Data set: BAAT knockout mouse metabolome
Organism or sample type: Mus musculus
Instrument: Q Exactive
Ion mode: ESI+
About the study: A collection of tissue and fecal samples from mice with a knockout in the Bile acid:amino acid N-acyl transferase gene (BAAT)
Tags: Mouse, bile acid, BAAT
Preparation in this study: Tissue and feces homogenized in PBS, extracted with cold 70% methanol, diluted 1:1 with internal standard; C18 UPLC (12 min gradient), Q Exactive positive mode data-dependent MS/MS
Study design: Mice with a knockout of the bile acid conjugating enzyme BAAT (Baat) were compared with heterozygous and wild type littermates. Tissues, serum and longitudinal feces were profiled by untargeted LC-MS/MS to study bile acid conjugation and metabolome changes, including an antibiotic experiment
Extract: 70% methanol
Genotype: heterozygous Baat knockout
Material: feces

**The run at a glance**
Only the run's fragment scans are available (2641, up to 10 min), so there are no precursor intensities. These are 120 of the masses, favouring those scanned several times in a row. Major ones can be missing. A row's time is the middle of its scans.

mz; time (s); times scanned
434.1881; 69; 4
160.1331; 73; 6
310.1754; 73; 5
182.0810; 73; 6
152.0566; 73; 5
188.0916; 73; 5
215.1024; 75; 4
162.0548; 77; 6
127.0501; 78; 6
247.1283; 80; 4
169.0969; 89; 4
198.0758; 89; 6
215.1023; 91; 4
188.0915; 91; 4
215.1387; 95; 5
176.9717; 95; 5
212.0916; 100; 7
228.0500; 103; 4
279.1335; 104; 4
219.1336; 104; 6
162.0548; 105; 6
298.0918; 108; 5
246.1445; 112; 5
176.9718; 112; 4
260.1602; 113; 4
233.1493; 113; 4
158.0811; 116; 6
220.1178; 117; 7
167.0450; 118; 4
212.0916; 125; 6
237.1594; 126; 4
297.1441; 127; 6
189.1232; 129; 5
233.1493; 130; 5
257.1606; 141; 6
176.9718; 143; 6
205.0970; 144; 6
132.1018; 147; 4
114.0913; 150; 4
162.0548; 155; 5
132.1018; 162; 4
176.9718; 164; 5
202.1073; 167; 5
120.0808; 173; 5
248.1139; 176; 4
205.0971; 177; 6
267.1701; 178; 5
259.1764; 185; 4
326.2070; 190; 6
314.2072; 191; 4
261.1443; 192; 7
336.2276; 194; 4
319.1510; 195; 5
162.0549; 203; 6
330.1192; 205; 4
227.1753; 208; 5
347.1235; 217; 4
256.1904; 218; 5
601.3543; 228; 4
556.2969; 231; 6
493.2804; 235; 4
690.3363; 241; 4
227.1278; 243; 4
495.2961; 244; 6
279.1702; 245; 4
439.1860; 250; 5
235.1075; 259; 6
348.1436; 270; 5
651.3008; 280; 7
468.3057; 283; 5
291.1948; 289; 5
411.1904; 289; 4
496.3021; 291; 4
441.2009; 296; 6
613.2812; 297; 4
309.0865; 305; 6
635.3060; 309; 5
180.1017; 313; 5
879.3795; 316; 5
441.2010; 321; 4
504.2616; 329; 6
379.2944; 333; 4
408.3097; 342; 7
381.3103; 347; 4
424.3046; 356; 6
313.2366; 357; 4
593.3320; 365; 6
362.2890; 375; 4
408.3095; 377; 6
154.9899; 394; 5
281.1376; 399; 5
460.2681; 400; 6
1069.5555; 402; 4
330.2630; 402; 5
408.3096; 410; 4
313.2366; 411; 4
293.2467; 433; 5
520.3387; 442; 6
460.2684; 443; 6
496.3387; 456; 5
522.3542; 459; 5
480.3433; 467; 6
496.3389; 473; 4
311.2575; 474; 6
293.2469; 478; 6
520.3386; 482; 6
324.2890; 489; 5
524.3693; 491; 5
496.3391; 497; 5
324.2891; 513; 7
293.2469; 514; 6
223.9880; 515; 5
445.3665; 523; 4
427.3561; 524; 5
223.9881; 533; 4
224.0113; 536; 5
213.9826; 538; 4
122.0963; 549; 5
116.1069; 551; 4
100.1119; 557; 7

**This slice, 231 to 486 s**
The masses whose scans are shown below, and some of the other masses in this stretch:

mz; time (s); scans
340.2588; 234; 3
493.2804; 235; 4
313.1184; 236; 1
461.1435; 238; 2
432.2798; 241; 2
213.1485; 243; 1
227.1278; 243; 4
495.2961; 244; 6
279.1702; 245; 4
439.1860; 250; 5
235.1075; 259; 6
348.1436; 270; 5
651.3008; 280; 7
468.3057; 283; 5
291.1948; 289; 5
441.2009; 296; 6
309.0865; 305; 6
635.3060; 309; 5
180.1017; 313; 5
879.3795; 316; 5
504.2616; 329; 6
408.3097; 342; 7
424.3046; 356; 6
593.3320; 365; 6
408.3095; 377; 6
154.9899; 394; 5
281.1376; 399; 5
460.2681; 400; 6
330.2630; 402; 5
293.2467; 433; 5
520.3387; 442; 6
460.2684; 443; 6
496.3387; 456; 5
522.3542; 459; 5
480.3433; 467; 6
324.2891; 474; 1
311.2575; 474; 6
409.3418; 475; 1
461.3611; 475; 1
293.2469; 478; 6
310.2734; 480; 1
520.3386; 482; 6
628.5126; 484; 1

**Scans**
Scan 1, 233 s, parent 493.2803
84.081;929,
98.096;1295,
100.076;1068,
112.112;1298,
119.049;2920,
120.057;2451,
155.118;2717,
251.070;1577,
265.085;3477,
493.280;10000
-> Ion C28H37N4O4+, likely [M+H]+ of C28H36N4O4; structure open. Confidence 0.77.
Possible structures for C28H36N4O4 [M+H]+ (probability): 0.24 O=C1C2c3cc(ccc3OC2c2ccc(O)cc2)C2CC(O)=NCCCN1CCCCNCCCN2; 0.20 O=C1CC2NCCCNCCCCN(CCCN1)C(=O)C=Cc1ccc(O)c(c1)Oc1ccc2cc1; 0.06 O=C1CC2NCCCNCCCCN(CCCN1)C(=O)C1c3c(cccc32)OC1c1ccc(O)cc1; 0.03 O=C1CC2NCCCCNCCCN(CCCN1)C(=O)C1c3cc2ccc3OC1c1ccc(O)cc1; 0.47 other
Peak formulas, by exact mass: 84.081 = C5H10N+; 98.096 = C6H12N+; 100.076 = C5H10NO+; 112.112 = C7H14N+; 119.049 = C8H7O+; 120.057 = C8H8O+•; 155.118 = C8H15N2O+; 251.070 = C16H11O3+; 265.085 = C17H13O3+; 493.280 = precursor

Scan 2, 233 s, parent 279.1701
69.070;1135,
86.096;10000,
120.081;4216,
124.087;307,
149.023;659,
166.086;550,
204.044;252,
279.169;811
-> Tentatively H-Leu-Phe-OH, CC(C)CC(N)C(=O)NC(Cc1ccccc1)C(=O)O or a related isomer (C15H22N2O3, [M+H]+). Confidence 0.52.
Peak formulas, by exact mass: 69.070 = C5H9+; 86.096 = C5H12N+; 120.081 = C8H10N+; 149.023 = C8H5O3+; 166.086 = C9H12NO2+; 279.169 = precursor

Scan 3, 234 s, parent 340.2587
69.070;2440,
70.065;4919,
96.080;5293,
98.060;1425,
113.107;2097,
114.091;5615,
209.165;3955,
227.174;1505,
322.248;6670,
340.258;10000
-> [M+H]+ of C18H33N3O3, probably O=C1CCCCCNC(=O)CCCCCNC(=O)CCCCCN1. Confidence 0.72. Likely class: Lactams.
Possible structures for C18H33N3O3 [M+H]+ (probability): 0.72 O=C1CCCCCNC(=O)CCCCCNC(=O)CCCCCN1; 0.28 other
Peak formulas, by exact mass: 69.070 = C5H9+; 70.065 = C4H8N+; 96.080 = C6H10N+; 98.060 = C5H8NO+; 113.107 = C6H13N2+; 114.091 = C6H12NO+; 209.165 = C12H21N2O+; 227.174 = C12H23N2O2+; 322.248 = C18H32N3O2+; 340.258 = precursor

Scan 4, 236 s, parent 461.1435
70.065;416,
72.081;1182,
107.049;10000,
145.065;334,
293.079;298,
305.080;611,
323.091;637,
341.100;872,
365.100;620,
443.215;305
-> Tentative composition C23H25O10+. Confidence 0.51.
Peak formulas, by exact mass: 107.049 = C7H7O+; 323.091 = C19H15O5+; 341.100 = C19H17O6+

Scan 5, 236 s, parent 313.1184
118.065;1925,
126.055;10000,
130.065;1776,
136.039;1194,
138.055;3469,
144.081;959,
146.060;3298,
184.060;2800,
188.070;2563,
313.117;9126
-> Tentatively Calipyridone C, Cc1cc(O)cc(=O)n1C(Cc1c[nH]c2ccccc12)C(=O)O (C17H16N2O4, [M+H]+). Confidence 0.53.
Possible structures for C17H16N2O4 [M+H]+ (probability): 0.53 Calipyridone C, Cc1cc(O)cc(=O)n1C(Cc1c[nH]c2ccccc12)C(=O)O; 0.47 other
Peak formulas, by exact mass: 118.065 = C8H8N+; 126.055 = C6H8NO2+; 130.065 = C9H8N+; 136.039 = C7H6NO2+; 138.055 = C7H8NO2+; 144.081 = C10H10N+; 146.060 = C9H8NO+; 184.060 = C8H10NO4+; 188.070 = C11H10NO2+; 313.117 = precursor

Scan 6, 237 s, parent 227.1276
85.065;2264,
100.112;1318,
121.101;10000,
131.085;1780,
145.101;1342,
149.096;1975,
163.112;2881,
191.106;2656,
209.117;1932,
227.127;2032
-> Ion C12H19O4+, likely [M+H]+ of C12H18O4; structure open. Confidence 0.71.
Possible structures for C12H18O4 [M+H]+ (probability): 0.14 12-hydroxyjasmonic acid, O=C(O)CC1CCC(=O)C1CC=CCCO; 0.14 5-[4-(5-oxooxolan-2-yl)butyl]oxolan-2-one, O=C1CCC(CCCCC2CCC(=O)O2)O1; 0.72 other
Peak formulas, by exact mass: 85.065 = C5H9O+; 121.101 = C9H13+; 131.085 = C10H11+; 145.101 = C11H13+; 149.096 = C10H13O+; 163.112 = C11H15O+; 191.106 = C12H15O2+; 209.117 = C12H17O3+; 227.127 = precursor

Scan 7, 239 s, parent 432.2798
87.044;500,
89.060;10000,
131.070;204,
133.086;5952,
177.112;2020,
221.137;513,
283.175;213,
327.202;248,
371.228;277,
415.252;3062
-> [M+NH4]+ of C18H38O10, probably Nonaethylene glycol, OCCOCCOCCOCCOCCOCCOCCOCCOCCO. Confidence 0.88. Likely class: Organooxygen compounds.
Possible structures for C18H38O10 [M+NH4]+ (probability): 0.88 Nonaethylene glycol, OCCOCCOCCOCCOCCOCCOCCOCCOCCO; 0.12 other
Peak formulas, by exact mass: 87.044 = C4H7O2+; 89.060 = C4H9O2+ (piece *CCOCCO); 133.086 = C6H13O3+ (piece *CCOCCOCCO); 177.112 = C8H17O4+ (piece *CCOCCOCCOCCO); 221.137 = C10H21O5+ (piece *CCOCCOCCOCCOCCO); 415.252 = C18H39O10+

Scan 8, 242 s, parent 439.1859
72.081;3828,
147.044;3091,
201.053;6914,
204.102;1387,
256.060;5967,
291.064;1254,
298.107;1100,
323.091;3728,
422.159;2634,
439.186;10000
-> Ion C24H27N2O6+, likely [M+H]+ of C24H26N2O6; structure open. This scan alone may not settle the call. Confidence 0.79.
Peak formulas, by exact mass: 72.081 = C4H10N+; 147.044 = C9H7O2+; 204.102 = C12H14NO2+; 256.060 = C14H10NO4+; 291.064 = C18H11O4+; 298.107 = C17H16NO4+; 323.091 = C19H15O5+; 422.159 = C24H24NO6+; 439.186 = precursor

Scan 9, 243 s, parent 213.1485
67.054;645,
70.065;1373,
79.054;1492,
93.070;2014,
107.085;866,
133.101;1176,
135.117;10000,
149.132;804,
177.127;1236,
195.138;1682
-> Precursor loses H2O to 195.138, 2 H2O to 177.127. Low-mass fragments fit 149.132 C11H17+, 135.117 C10H15+, 107.085 C8H11+, 93.070 C7H9+, 79.054 C6H7+, 67.054 C5H7+. Formula: undetermined. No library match.

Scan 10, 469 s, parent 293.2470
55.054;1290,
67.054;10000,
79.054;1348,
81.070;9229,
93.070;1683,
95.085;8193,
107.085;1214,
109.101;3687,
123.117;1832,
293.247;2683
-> Tentatively the lipid FA 18:3 methyl ester (C19H32O2, [M+H]+). Confidence 0.59.
Peak formulas, by exact mass: 55.054 = C4H7+; 67.054 = C5H7+; 79.054 = C6H7+; 81.070 = C6H9+; 93.070 = C7H9+; 95.085 = C7H11+; 107.085 = C8H11+; 109.101 = C8H13+; 123.117 = C9H15+; 293.247 = precursor

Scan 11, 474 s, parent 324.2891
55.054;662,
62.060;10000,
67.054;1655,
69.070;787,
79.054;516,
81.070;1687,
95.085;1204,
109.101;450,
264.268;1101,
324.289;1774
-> [M+H]+ of NAE 18:2, C20H37NO2. Confidence 0.99.
Peak formulas, by exact mass: 55.054 = C4H7+; 62.060 = C2H8NO+; 67.054 = C5H7+; 69.070 = C5H9+; 79.054 = C6H7+; 81.070 = C6H9+; 95.085 = C7H11+; 109.101 = C8H13+; 264.268 = C18H34N+; 324.289 = precursor

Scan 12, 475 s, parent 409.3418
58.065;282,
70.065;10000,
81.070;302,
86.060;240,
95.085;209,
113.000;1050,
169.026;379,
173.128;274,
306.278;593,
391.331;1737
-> Formula only (level 4): C24H44N2O3, [M+H]+.
Peak formulas, by exact mass: 70.065 = C4H8N+; 306.278 = C20H36NO+; 391.331 = C24H43N2O2+

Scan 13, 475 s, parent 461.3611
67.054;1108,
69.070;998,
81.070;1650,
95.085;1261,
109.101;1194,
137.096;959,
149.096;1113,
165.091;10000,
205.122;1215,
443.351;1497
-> Ion formula C29H49O4+; adduct and structure open. Confidence 1.00. Likely class: Prenol lipids.
Peak formulas, by exact mass: 67.054 = C5H7+; 69.070 = C5H9+; 81.070 = C6H9+; 95.085 = C7H11+; 109.101 = C8H13+; 137.096 = C9H13O+; 149.096 = C10H13O+; 165.091 = C10H13O2+; 205.122 = C13H17O2+; 443.351 = C29H47O3+

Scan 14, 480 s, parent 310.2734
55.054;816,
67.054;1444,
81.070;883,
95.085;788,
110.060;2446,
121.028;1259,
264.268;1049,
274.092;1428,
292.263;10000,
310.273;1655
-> Comes out with scan 10, and the two masses fit one molecule, C19H32O2, as [M+H]+ there and [M+NH4]+ here. So this ion is probably C19H36NO2+.
Peak formulas, by exact mass: 55.054 = C4H7+; 67.054 = C5H7+; 81.070 = C6H9+; 95.085 = C7H11+; 110.060 = C6H8NO+; 264.268 = C18H34N+; 292.263 = C19H34NO+; 310.273 = precursor

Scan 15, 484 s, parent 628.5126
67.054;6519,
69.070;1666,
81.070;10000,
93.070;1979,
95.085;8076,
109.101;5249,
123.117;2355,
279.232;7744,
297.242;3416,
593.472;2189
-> Ion C36H70NO7+, likely [M+NH4]+ of C36H66O7; structure open. Confidence 0.95.
Peak formulas, by exact mass: 67.054 = C5H7+; 69.070 = C5H9+; 81.070 = C6H9+; 93.070 = C7H9+; 95.085 = C7H11+; 109.101 = C8H13+; 123.117 = C9H15+; 279.232 = C18H31O2+; 297.242 = C18H33O3+

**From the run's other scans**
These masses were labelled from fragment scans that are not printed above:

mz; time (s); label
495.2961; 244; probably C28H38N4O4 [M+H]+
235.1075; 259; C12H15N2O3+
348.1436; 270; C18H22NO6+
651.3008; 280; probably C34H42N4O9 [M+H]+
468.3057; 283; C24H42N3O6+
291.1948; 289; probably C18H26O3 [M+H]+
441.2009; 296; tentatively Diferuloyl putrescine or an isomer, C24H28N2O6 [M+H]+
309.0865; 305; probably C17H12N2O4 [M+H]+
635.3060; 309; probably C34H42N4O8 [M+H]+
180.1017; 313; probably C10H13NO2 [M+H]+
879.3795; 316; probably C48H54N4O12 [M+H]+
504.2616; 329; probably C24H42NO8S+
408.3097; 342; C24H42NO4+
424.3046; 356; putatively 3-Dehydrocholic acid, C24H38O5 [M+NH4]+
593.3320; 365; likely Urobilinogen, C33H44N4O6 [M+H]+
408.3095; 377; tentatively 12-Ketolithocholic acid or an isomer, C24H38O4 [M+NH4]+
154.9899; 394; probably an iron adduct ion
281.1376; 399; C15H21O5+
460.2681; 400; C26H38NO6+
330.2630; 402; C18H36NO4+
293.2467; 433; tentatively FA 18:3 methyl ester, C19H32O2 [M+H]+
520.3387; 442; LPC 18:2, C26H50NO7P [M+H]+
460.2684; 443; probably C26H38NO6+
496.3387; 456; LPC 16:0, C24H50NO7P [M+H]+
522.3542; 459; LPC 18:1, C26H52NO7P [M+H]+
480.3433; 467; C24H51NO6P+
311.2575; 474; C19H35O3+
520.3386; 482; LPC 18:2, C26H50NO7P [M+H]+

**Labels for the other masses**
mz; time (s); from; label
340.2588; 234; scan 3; likely O=C1CCCCCNC(=O)CCCCCNC(=O)CCCCCN1, C18H33N3O3 [M+H]+, usually a lab contaminant
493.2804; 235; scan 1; probably C28H36N4O4 [M+H]+
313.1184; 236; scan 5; tentatively Calipyridone C, C17H16N2O4 [M+H]+
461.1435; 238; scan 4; tentatively C23H25O10+
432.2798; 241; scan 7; likely Nonaethylene glycol, C18H38O10 [M+NH4]+, usually a lab contaminant
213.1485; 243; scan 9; no label
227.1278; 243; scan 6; probably C12H18O4 [M+H]+
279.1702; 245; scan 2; tentatively H-Leu-Phe-OH or an isomer, C15H22N2O3 [M+H]+
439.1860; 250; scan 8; probably C24H26N2O6 [M+H]+
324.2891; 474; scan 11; NAE 18:2, C20H37NO2 [M+H]+
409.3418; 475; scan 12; probably C24H44N2O3 [M+H]+
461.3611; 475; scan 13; C29H49O4+
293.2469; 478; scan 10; tentatively FA 18:3 methyl ester, C19H32O2 [M+H]+
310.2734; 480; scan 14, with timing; probably [M+NH4]+ of the molecule that gives 293.2469 (tentatively FA 18:3 methyl ester)
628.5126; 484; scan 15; probably C36H66O7 [M+NH4]+

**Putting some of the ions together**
- At 478 s, 2 masses probably come from one molecule, tentatively FA 18:3 methyl ester (C19H32O2): 293.2469 [M+H]+ and 310.2734 [M+NH4]+.